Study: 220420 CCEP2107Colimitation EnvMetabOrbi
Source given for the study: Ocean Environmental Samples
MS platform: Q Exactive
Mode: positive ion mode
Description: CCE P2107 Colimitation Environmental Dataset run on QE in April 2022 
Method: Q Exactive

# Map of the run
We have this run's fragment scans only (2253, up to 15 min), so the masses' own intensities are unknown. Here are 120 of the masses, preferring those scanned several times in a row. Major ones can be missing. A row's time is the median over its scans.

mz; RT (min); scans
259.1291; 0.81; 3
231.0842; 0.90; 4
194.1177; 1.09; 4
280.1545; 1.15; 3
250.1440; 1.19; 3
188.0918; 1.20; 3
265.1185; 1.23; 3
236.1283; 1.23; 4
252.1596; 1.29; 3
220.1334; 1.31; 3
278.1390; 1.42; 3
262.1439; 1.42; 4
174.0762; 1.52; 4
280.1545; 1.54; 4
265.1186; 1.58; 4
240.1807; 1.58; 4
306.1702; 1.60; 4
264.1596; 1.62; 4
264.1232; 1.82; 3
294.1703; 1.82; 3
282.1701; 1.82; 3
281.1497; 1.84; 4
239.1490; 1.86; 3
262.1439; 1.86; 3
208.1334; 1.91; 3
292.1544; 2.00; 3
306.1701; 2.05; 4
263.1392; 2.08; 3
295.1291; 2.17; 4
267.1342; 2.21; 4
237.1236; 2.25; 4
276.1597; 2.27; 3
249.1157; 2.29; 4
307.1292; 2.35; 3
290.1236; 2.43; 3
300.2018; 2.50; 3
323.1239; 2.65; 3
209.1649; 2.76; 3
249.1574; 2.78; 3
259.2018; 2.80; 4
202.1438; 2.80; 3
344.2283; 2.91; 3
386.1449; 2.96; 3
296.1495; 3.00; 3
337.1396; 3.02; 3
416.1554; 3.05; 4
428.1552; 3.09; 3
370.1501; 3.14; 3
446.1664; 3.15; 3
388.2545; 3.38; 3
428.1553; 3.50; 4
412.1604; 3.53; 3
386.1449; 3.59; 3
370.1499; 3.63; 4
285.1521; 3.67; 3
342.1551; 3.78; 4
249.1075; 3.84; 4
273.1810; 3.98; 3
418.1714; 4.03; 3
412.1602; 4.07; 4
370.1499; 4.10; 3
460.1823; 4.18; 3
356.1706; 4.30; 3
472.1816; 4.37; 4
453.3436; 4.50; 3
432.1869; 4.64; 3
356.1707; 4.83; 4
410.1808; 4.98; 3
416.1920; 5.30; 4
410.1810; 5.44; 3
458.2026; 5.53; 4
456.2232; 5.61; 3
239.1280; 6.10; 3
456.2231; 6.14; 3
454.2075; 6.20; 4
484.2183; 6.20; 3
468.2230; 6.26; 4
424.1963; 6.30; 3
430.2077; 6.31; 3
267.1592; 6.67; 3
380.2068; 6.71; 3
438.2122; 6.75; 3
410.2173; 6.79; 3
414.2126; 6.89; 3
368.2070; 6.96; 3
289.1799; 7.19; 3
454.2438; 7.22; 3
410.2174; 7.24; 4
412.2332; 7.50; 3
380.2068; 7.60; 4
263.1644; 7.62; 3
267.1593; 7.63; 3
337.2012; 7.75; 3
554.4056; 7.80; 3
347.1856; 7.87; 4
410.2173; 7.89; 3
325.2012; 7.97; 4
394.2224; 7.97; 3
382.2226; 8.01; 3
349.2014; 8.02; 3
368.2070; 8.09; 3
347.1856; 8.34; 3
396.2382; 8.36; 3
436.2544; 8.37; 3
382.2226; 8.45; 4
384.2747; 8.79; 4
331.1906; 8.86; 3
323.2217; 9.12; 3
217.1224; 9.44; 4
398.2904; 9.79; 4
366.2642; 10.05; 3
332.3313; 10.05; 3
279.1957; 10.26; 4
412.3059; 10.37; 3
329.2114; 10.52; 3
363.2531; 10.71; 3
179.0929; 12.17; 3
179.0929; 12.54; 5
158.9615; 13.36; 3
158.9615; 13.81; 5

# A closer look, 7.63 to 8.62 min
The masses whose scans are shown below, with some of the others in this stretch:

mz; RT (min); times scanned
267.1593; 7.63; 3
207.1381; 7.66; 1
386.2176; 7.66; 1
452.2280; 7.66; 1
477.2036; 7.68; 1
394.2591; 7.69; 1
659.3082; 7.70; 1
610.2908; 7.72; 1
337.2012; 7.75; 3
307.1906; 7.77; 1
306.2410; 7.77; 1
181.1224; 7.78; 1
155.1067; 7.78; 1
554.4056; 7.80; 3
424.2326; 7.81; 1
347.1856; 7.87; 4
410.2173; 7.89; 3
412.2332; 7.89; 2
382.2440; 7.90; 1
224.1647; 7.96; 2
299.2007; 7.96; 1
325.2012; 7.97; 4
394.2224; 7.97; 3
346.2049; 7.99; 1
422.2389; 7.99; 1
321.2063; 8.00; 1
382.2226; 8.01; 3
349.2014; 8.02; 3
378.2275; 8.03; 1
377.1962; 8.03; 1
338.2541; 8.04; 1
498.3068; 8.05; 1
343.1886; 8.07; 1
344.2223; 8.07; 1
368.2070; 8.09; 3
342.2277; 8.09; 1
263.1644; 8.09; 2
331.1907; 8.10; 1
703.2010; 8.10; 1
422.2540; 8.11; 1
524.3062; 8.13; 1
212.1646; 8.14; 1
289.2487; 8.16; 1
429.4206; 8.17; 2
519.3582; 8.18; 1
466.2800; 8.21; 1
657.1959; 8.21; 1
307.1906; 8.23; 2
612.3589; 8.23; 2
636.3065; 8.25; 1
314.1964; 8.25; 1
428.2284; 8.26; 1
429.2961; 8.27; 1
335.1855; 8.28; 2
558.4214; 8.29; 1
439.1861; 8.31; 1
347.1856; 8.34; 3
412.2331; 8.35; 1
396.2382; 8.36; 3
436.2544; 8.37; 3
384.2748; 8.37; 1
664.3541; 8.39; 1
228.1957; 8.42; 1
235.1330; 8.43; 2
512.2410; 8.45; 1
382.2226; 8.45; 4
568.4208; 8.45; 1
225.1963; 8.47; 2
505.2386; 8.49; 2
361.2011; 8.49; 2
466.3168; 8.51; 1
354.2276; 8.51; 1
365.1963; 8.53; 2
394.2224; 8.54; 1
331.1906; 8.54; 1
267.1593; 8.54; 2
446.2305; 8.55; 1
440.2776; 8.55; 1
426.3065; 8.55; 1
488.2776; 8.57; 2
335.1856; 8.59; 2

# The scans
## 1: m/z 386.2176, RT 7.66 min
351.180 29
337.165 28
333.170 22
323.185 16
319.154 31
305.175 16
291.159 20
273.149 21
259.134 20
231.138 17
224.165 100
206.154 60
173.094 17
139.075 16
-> C19H32NO7+; most likely C19H31NO7 as [M+H]+. No structure assigned.
Assigned peaks:
  139.075: C8H11O2+
  206.154: C13H20NO+
  224.165: C13H22NO2+
  259.134: C16H19O3+
  273.149: C17H21O3+
  291.159: C17H23O4+
  305.175: C18H25O4+
  319.154: C18H23O5+
  323.185: C18H27O5+
  333.170: C19H25O5+
  337.165: C18H25O6+
  351.180: C19H27O6+

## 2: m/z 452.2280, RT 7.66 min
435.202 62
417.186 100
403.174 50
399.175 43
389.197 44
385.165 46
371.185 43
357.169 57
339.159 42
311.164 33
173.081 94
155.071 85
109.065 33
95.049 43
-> C23H34NO8+; most likely C23H30O8 as [M+NH4]+. No structure assigned.
Assigned peaks:
  95.049: C6H7O+
  109.065: C7H9O+
  155.071: C8H11O3+
  173.081: C8H13O4+
  311.164: C20H23O3+
  339.159: C21H23O4+
  357.169: C21H25O5+
  371.185: C22H27O5+
  385.165: C22H25O6+
  389.197: C22H29O6+
  403.174: C22H27O7+
  435.202: C23H31O8+

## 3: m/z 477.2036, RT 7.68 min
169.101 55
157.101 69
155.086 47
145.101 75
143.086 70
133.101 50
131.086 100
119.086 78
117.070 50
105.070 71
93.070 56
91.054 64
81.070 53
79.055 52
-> Formula candidates: C25H34O7P+ 0.35. Low-mass fragments fit 169.101 C13H13+, 157.101 C12H13+, 155.086 C12H11+, 143.086 C11H11+, 131.086 C10H11+, 119.086 C9H11+, 117.070 C9H9+, 105.070 C8H9+, 93.070 C7H9+, 91.054 C7H7+, 81.070 C6H9+, 79.055 C6H7+. Possible markers: 91.054 (benzyl or tropylium).

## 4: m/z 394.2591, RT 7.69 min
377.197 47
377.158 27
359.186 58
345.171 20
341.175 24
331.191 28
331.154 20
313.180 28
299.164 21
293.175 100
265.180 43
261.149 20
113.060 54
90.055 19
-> C22H36NO5+; most likely C22H32O5 as [M+NH4]+. No structure assigned. A better scan would help confirm this.
Assigned peaks:
  113.060: C6H9O2+
  261.149: C16H21O3+
  265.180: C16H25O3+
  293.175: C17H25O4+
  299.164: C19H23O3+
  313.180: C20H25O3+
  331.191: C20H27O4+

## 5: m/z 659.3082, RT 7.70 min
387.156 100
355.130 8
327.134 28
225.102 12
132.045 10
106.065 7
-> Formula candidates: C36H43N4O8+ 0.13. Low-mass fragments fit 106.065 C7H8N+.

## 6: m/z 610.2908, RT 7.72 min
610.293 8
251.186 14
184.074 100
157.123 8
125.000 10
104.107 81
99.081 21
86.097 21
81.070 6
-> Formula candidates: C32H46NNaO7P+ 0.22. Low-mass fragments fit 157.123 C9H17O2+, 104.107 C5H14NO+, 99.081 C6H11O+, 86.097 C5H12N+, 81.070 C6H9+. Possible markers: 104.107 (choline).

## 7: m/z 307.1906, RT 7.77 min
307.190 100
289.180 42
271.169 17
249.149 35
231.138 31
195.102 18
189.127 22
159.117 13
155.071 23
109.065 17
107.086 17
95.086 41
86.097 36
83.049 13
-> Losses from the precursor: H2O to 289.180, 2 H2O to 271.169. Low-mass fragments fit 159.117 C12H15+, 155.071 C8H11O3+, 109.065 C7H9O+, 107.086 C8H11+, 95.086 C7H11+, 86.097 C5H12N+, 83.049 C5H7O+. Possible markers: 86.097 (leucine or isoleucine immonium).

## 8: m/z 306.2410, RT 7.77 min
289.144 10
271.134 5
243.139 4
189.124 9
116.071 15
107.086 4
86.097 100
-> Low-mass fragments fit 116.071 C5H10NO2+, 86.097 C5H12N+. Possible markers: 86.097 (leucine or isoleucine immonium).

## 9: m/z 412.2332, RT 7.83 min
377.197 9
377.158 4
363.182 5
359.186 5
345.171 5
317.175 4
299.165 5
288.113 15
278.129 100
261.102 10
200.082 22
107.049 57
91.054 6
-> Ion formula C21H34NO7+; adduct and structure open. A better scan would help confirm this.

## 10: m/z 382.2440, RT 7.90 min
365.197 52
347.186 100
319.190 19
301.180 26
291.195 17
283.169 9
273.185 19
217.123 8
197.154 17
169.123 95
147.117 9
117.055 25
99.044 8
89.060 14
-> Ion formula C17H36NO8+; adduct and structure open. A better scan would help confirm this. Some main peaks are unassigned, so the spectrum may be mixed.

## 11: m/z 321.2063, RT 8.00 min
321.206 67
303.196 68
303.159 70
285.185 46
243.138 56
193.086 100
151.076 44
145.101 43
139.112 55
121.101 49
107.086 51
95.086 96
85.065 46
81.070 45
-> C19H29O4+; most likely C19H28O4 as [M+H]+. No structure assigned.
Assigned peaks:
  81.070: C6H9+
  85.065: C5H9O+
  95.086: C7H11+
  107.086: C8H11+
  121.101: C9H13+
  139.112: C9H15O+
  151.076: C9H11O2+
  193.086: C11H13O3+
  243.138: C16H19O2+
  285.185: C19H25O2+
  303.196: C19H27O3+
  321.206: C19H29O4+ precursor

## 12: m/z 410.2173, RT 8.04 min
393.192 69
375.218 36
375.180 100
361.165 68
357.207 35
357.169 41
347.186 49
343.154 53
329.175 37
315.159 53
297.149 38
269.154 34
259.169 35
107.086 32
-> C21H32NO7+; most likely C21H28O7 as [M+NH4]+. No structure assigned.
Assigned peaks:
  107.086: C8H11+
  259.169: C17H23O2+
  269.154: C18H21O2+
  297.149: C19H21O3+
  315.159: C19H23O4+
  329.175: C20H25O4+
  343.154: C20H23O5+
  347.186: C20H27O5+
  357.169: C21H25O5+
  361.165: C20H25O6+
  375.180: C21H27O6+
  393.192: C21H29O7+

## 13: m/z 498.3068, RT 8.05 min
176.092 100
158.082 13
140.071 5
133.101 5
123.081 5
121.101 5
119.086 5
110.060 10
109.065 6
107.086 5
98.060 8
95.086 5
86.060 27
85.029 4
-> Tentative composition C26H44NO8+.
Assigned peaks:
  85.029: C4H5O2+
  86.060: C4H8NO+
  95.086: C7H11+
  98.060: C5H8NO+
  107.086: C8H11+
  109.065: C7H9O+
  110.060: C6H8NO+
  119.086: C9H11+
  121.101: C9H13+
  123.081: C8H11O+
  140.071: C7H10NO2+
  158.082: C7H12NO3+
  176.092: C7H14NO4+

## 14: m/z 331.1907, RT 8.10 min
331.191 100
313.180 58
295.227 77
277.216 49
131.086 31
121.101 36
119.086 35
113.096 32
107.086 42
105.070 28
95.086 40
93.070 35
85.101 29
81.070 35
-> Ion formula C20H27O4+; adduct and structure open.
Assigned peaks:
  81.070: C6H9+
  85.101: C6H13+
  93.070: C7H9+
  95.086: C7H11+
  105.070: C8H9+
  107.086: C8H11+
  113.096: C7H13O+
  119.086: C9H11+
  121.101: C9H13+
  131.086: C10H11+
  313.180: C20H25O3+
  331.191: C20H27O4+ precursor

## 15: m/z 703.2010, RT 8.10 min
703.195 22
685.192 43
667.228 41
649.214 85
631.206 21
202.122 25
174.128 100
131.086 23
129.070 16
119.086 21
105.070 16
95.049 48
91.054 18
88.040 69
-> Losses from the precursor: H2O to 685.192. Low-mass fragments fit 174.128 C12H16N+, 131.086 C10H11+, 129.070 C10H9+, 119.086 C9H11+, 105.070 C8H9+, 95.049 C6H7O+, 91.054 C7H7+, 88.040 C3H6NO2+. Possible markers: 91.054 (benzyl or tropylium).

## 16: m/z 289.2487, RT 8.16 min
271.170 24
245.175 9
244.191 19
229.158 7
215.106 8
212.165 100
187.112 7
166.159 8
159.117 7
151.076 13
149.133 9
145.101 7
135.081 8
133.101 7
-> Tentative composition C15H33N2O3+.
Assigned peaks:
  135.081: C9H11O+
  149.133: C11H17+
  151.076: C9H11O2+
  212.165: C12H22NO2+
  244.191: C13H26NO3+

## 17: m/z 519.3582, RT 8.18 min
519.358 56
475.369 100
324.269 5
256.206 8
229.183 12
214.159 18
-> C33H47N2O3+; most likely C33H46N2O3 as [M+H]+. No structure assigned.
Assigned peaks:
  214.159: C15H20N+
  229.183: C16H23N+•
  256.206: C18H26N+
  324.269: C23H34N+
  475.369: C32H47N2O+
  519.358: C33H47N2O3+ precursor

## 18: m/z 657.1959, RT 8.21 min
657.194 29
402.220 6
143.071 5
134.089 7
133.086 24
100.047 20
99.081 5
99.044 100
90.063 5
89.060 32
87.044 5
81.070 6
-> Low-mass fragments fit 99.081 C6H11O+, 99.044 C5H7O2+, 89.060 C4H9O2+, 87.044 C4H7O2+, 81.070 C6H9+. Possible markers: 89.060 (polyethylene glycol unit).

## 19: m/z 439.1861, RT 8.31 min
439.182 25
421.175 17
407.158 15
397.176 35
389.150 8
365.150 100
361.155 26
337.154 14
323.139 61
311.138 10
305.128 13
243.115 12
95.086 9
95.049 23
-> C24H27N2O6+; most likely C24H26N2O6 as [M+H]+. No structure assigned.
Assigned peaks:
  95.049: C6H7O+
  95.086: C7H11+
  311.138: C18H19N2O3+
  323.139: C19H19N2O3+
  337.154: C20H21N2O3+
  361.155: C22H21N2O3+
  365.150: C21H21N2O4+
  389.150: C23H21N2O4+
  397.176: C22H25N2O5+
  439.182: C24H27N2O6+ precursor

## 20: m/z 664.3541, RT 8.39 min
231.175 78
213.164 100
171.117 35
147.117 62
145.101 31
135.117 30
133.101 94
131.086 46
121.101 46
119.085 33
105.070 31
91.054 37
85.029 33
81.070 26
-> Tentative composition C31H54NO14+.
Assigned peaks:
  81.070: C6H9+
  85.029: C4H5O2+
  91.054: C7H7+
  105.070: C8H9+
  119.085: C9H11+
  121.101: C9H13+
  131.086: C10H11+
  135.117: C10H15+
  147.117: C11H15+
  171.117: C13H15+
  213.164: C16H21+
  231.175: C16H23O+

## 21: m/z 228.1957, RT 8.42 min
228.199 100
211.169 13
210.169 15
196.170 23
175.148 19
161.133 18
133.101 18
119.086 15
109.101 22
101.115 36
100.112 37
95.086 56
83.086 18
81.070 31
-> Losses from the precursor: NH3 to 211.169, CH4O to 196.170. Low-mass fragments fit 109.101 C8H13+, 100.112 C6H14N+, 95.086 C7H11+, 83.086 C6H11+, 81.070 C6H9+.

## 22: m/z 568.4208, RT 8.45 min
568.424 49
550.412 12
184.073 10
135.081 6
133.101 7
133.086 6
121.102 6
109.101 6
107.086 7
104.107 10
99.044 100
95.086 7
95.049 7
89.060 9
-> Ion formula C32H58NO7+; adduct and structure open. A better scan would help confirm this.
Assigned peaks:
  95.049: C6H7O+
  95.086: C7H11+
  99.044: C5H7O2+
  104.107: C5H14NO+
  107.086: C8H11+
  109.101: C8H13+
  121.102: C9H13+
  135.081: C9H11O+
  550.412: C32H56NO6+
  568.424: C32H58NO7+ precursor

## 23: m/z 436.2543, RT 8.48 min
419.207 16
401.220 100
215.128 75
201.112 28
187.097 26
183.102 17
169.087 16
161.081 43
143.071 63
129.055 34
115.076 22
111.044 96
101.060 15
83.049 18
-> C20H38NO9+; most likely C20H34O9 as [M+NH4]+. No structure assigned.
Assigned peaks:
  83.049: C5H7O+
  101.060: C5H9O2+
  111.044: C6H7O2+
  115.076: C6H11O2+
  129.055: C6H9O3+
  143.071: C7H11O3+
  161.081: C7H13O4+
  169.087: C9H13O3+
  183.102: C10H15O3+
  187.097: C9H15O4+
  201.112: C10H17O4+
  215.128: C11H19O4+

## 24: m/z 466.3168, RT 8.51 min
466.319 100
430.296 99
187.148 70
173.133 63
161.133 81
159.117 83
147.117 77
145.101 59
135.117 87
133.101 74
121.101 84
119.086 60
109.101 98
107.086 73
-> Ion formula C26H44NO6+; adduct and structure open.
Assigned peaks:
  107.086: C8H11+
  109.101: C8H13+
  119.086: C9H11+
  121.101: C9H13+
  135.117: C10H15+
  147.117: C11H15+
  159.117: C12H15+
  161.133: C12H17+
  173.133: C13H17+
  187.148: C14H19+
  430.296: C26H40NO4+
  466.319: C26H44NO6+ precursor

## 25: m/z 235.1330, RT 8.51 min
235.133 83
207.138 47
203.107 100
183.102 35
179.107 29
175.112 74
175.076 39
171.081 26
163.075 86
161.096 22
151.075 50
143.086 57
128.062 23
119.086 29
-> Ion formula C14H19O3+; adduct and structure open.
Assigned peaks:
  119.086: C9H11+
  128.062: C10H8+•
  143.086: C11H11+
  151.075: C9H11O2+
  161.096: C11H13O+
  163.075: C10H11O2+
  171.081: C12H11O+
  175.076: C11H11O2+
  175.112: C12H15O+
  179.107: C11H15O2+
  183.102: C10H15O3+
  203.107: C13H15O2+
  207.138: C13H19O2+
  235.133: C14H19O3+ precursor

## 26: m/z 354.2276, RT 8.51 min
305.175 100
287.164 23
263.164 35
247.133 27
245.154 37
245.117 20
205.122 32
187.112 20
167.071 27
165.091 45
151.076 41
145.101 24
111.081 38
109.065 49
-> C19H32NO5+; most likely C19H28O5 as [M+NH4]+. No structure assigned.
Assigned peaks:
  109.065: C7H9O+
  111.081: C7H11O+
  151.076: C9H11O2+
  165.091: C10H13O2+
  167.071: C9H11O3+
  187.112: C13H15O+
  205.122: C13H17O2+
  245.154: C16H21O2+
  263.164: C16H23O3+
  287.164: C18H23O3+
  305.175: C18H25O4+

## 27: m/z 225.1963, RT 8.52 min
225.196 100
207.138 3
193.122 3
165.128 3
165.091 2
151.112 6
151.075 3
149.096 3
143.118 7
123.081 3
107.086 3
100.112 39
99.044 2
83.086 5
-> [M+H]+ of C13H24N2O, probably Dicyclohexylurea, O=C(NC1CCCCC1)NC1CCCCC1. Class: Organic carbonic acids and derivatives.
Candidates for C13H24N2O [M+H]+, with the chance of each:
  0.71 Dicyclohexylurea, O=C(NC1CCCCC1)NC1CCCCC1
  0.29 not listed
Assigned peaks:
  83.086: C6H11+
  100.112: C6H14N+
  107.086: C8H11+
  123.081: C8H11O+
  143.118: C7H15N2O+
  151.112: C10H15O+
  165.128: C11H17O+
  225.196: C13H25N2O+ precursor

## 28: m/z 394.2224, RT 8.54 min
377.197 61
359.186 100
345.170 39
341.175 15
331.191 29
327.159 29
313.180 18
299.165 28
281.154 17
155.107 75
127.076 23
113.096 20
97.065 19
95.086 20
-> C21H32NO6+; most likely C21H28O6 as [M+NH4]+. No structure assigned.
Assigned peaks:
  95.086: C7H11+
  97.065: C6H9O+
  113.096: C7H13O+
  127.076: C7H11O2+
  155.107: C9H15O2+
  281.154: C19H21O2+
  299.165: C19H23O3+
  313.180: C20H25O3+
  327.159: C20H23O4+
  331.191: C20H27O4+
  341.175: C21H25O4+
  345.170: C20H25O5+
  359.186: C21H27O5+
  377.197: C21H29O6+

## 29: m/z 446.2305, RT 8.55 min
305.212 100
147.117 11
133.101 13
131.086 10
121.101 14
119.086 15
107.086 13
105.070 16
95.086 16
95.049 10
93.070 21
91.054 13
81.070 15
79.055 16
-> Level 3: LPE 16:4 | C21H36NO7P | [M+H]+.
Assigned peaks:
  79.055: C6H7+
  81.070: C6H9+
  91.054: C7H7+
  93.070: C7H9+
  95.049: C6H7O+
  95.086: C7H11+
  105.070: C8H9+
  107.086: C8H11+
  119.086: C9H11+
  121.101: C9H13+
  131.086: C10H11+
  147.117: C11H15+
  305.212: C19H29O3+

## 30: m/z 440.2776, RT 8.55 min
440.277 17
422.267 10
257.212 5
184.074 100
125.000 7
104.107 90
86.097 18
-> [M+H]+ of LPC 12:0, C20H42NO7P (rule-based lipid annotation). The spectrum gives chain length, not branching or attachment site.
Assigned peaks:
  86.097: C5H12N+
  104.107: C5H14NO+
  125.000: C2H6O4P+
  184.074: C5H15NO4P+
  257.212: C15H29O3+
  422.267: C20H41NO6P+
  440.277: C20H43NO7P+ precursor

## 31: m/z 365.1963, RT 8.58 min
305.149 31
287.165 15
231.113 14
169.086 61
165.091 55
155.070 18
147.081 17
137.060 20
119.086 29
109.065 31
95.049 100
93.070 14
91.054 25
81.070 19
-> Ion formula C20H29O6+; adduct and structure open.
Assigned peaks:
  81.070: C6H9+
  91.054: C7H7+
  93.070: C7H9+
  95.049: C6H7O+
  109.065: C7H9O+
  119.086: C9H11+
  137.060: C8H9O2+
  147.081: C10H11O+
  155.070: C8H11O3+
  165.091: C10H13O2+
  169.086: C9H13O3+
  287.165: C18H23O3+

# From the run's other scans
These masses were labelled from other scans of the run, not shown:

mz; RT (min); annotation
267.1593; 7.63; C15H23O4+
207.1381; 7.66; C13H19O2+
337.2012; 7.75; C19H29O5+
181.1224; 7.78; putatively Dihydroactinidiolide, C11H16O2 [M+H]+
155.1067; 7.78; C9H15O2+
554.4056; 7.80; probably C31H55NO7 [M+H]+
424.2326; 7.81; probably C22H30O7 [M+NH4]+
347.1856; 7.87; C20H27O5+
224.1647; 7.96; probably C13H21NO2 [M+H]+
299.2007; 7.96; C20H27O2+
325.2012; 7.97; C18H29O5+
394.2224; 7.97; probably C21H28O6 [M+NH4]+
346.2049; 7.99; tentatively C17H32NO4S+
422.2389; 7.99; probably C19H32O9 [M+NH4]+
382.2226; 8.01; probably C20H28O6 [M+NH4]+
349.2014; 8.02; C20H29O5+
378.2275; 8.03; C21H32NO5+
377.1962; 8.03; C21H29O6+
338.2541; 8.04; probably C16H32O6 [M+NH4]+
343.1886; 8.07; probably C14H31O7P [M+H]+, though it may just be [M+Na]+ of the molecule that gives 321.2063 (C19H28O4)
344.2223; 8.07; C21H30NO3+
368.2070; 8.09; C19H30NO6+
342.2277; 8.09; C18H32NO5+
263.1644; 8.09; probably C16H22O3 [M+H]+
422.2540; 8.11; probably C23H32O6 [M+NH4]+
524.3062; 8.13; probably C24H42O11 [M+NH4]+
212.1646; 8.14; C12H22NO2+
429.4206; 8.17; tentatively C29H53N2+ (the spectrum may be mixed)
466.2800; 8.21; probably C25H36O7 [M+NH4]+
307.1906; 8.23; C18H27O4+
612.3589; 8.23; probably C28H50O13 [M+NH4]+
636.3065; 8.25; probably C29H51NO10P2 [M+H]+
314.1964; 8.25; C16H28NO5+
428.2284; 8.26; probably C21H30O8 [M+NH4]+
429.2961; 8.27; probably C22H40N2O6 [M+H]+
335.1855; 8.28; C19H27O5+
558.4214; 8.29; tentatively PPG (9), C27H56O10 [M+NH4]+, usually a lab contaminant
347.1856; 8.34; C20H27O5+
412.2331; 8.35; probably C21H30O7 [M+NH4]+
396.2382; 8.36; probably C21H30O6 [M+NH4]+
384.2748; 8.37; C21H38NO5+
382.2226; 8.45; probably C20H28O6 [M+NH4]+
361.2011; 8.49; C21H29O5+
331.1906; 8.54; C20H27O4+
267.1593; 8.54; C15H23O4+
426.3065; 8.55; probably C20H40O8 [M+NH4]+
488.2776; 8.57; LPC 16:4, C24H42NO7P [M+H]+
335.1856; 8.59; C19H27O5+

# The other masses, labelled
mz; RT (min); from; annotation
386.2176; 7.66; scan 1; probably C19H31NO7 [M+H]+
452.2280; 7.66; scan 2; probably C23H30O8 [M+NH4]+
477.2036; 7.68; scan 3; no label
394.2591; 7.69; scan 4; probably C22H32O5 [M+NH4]+
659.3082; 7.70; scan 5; no label
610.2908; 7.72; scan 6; no label
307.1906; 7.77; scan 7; no label
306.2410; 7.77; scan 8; no label
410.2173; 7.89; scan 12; probably C21H28O7 [M+NH4]+
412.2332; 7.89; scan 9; probably C21H34NO7+
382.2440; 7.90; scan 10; probably C17H36NO8+ (the spectrum may be mixed)
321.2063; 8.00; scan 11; probably C19H28O4 [M+H]+
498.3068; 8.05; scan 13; tentatively C26H44NO8+
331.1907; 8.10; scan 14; C20H27O4+
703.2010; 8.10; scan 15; no label
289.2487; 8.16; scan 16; tentatively C15H33N2O3+
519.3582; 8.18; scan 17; probably C33H46N2O3 [M+H]+
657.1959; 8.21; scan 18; no label
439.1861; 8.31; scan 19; probably C24H26N2O6 [M+H]+
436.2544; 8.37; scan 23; probably C20H34O9 [M+NH4]+
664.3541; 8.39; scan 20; tentatively C31H54NO14+
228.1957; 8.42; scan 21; no label
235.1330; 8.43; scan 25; C14H19O3+
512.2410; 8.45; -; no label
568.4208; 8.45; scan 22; probably C32H58NO7+
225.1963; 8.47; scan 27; likely Dicyclohexylurea, C13H24N2O [M+H]+, usually a lab contaminant
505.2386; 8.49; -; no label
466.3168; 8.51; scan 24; C26H44NO6+
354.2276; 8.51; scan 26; probably C19H28O5 [M+NH4]+
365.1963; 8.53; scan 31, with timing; probably [M+H]+ of the molecule that gives 382.2226 (C20H28O6)
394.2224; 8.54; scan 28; probably C21H28O6 [M+NH4]+
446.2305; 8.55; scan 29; LPE 16:4, C21H36NO7P [M+H]+
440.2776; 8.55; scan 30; LPC 12:0, C20H42NO7P [M+H]+

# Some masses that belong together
- At 8.45 min, 2 masses probably come from one molecule, C20H28O6: 382.2226 [M+NH4]+ and 365.1963 [M+H]+.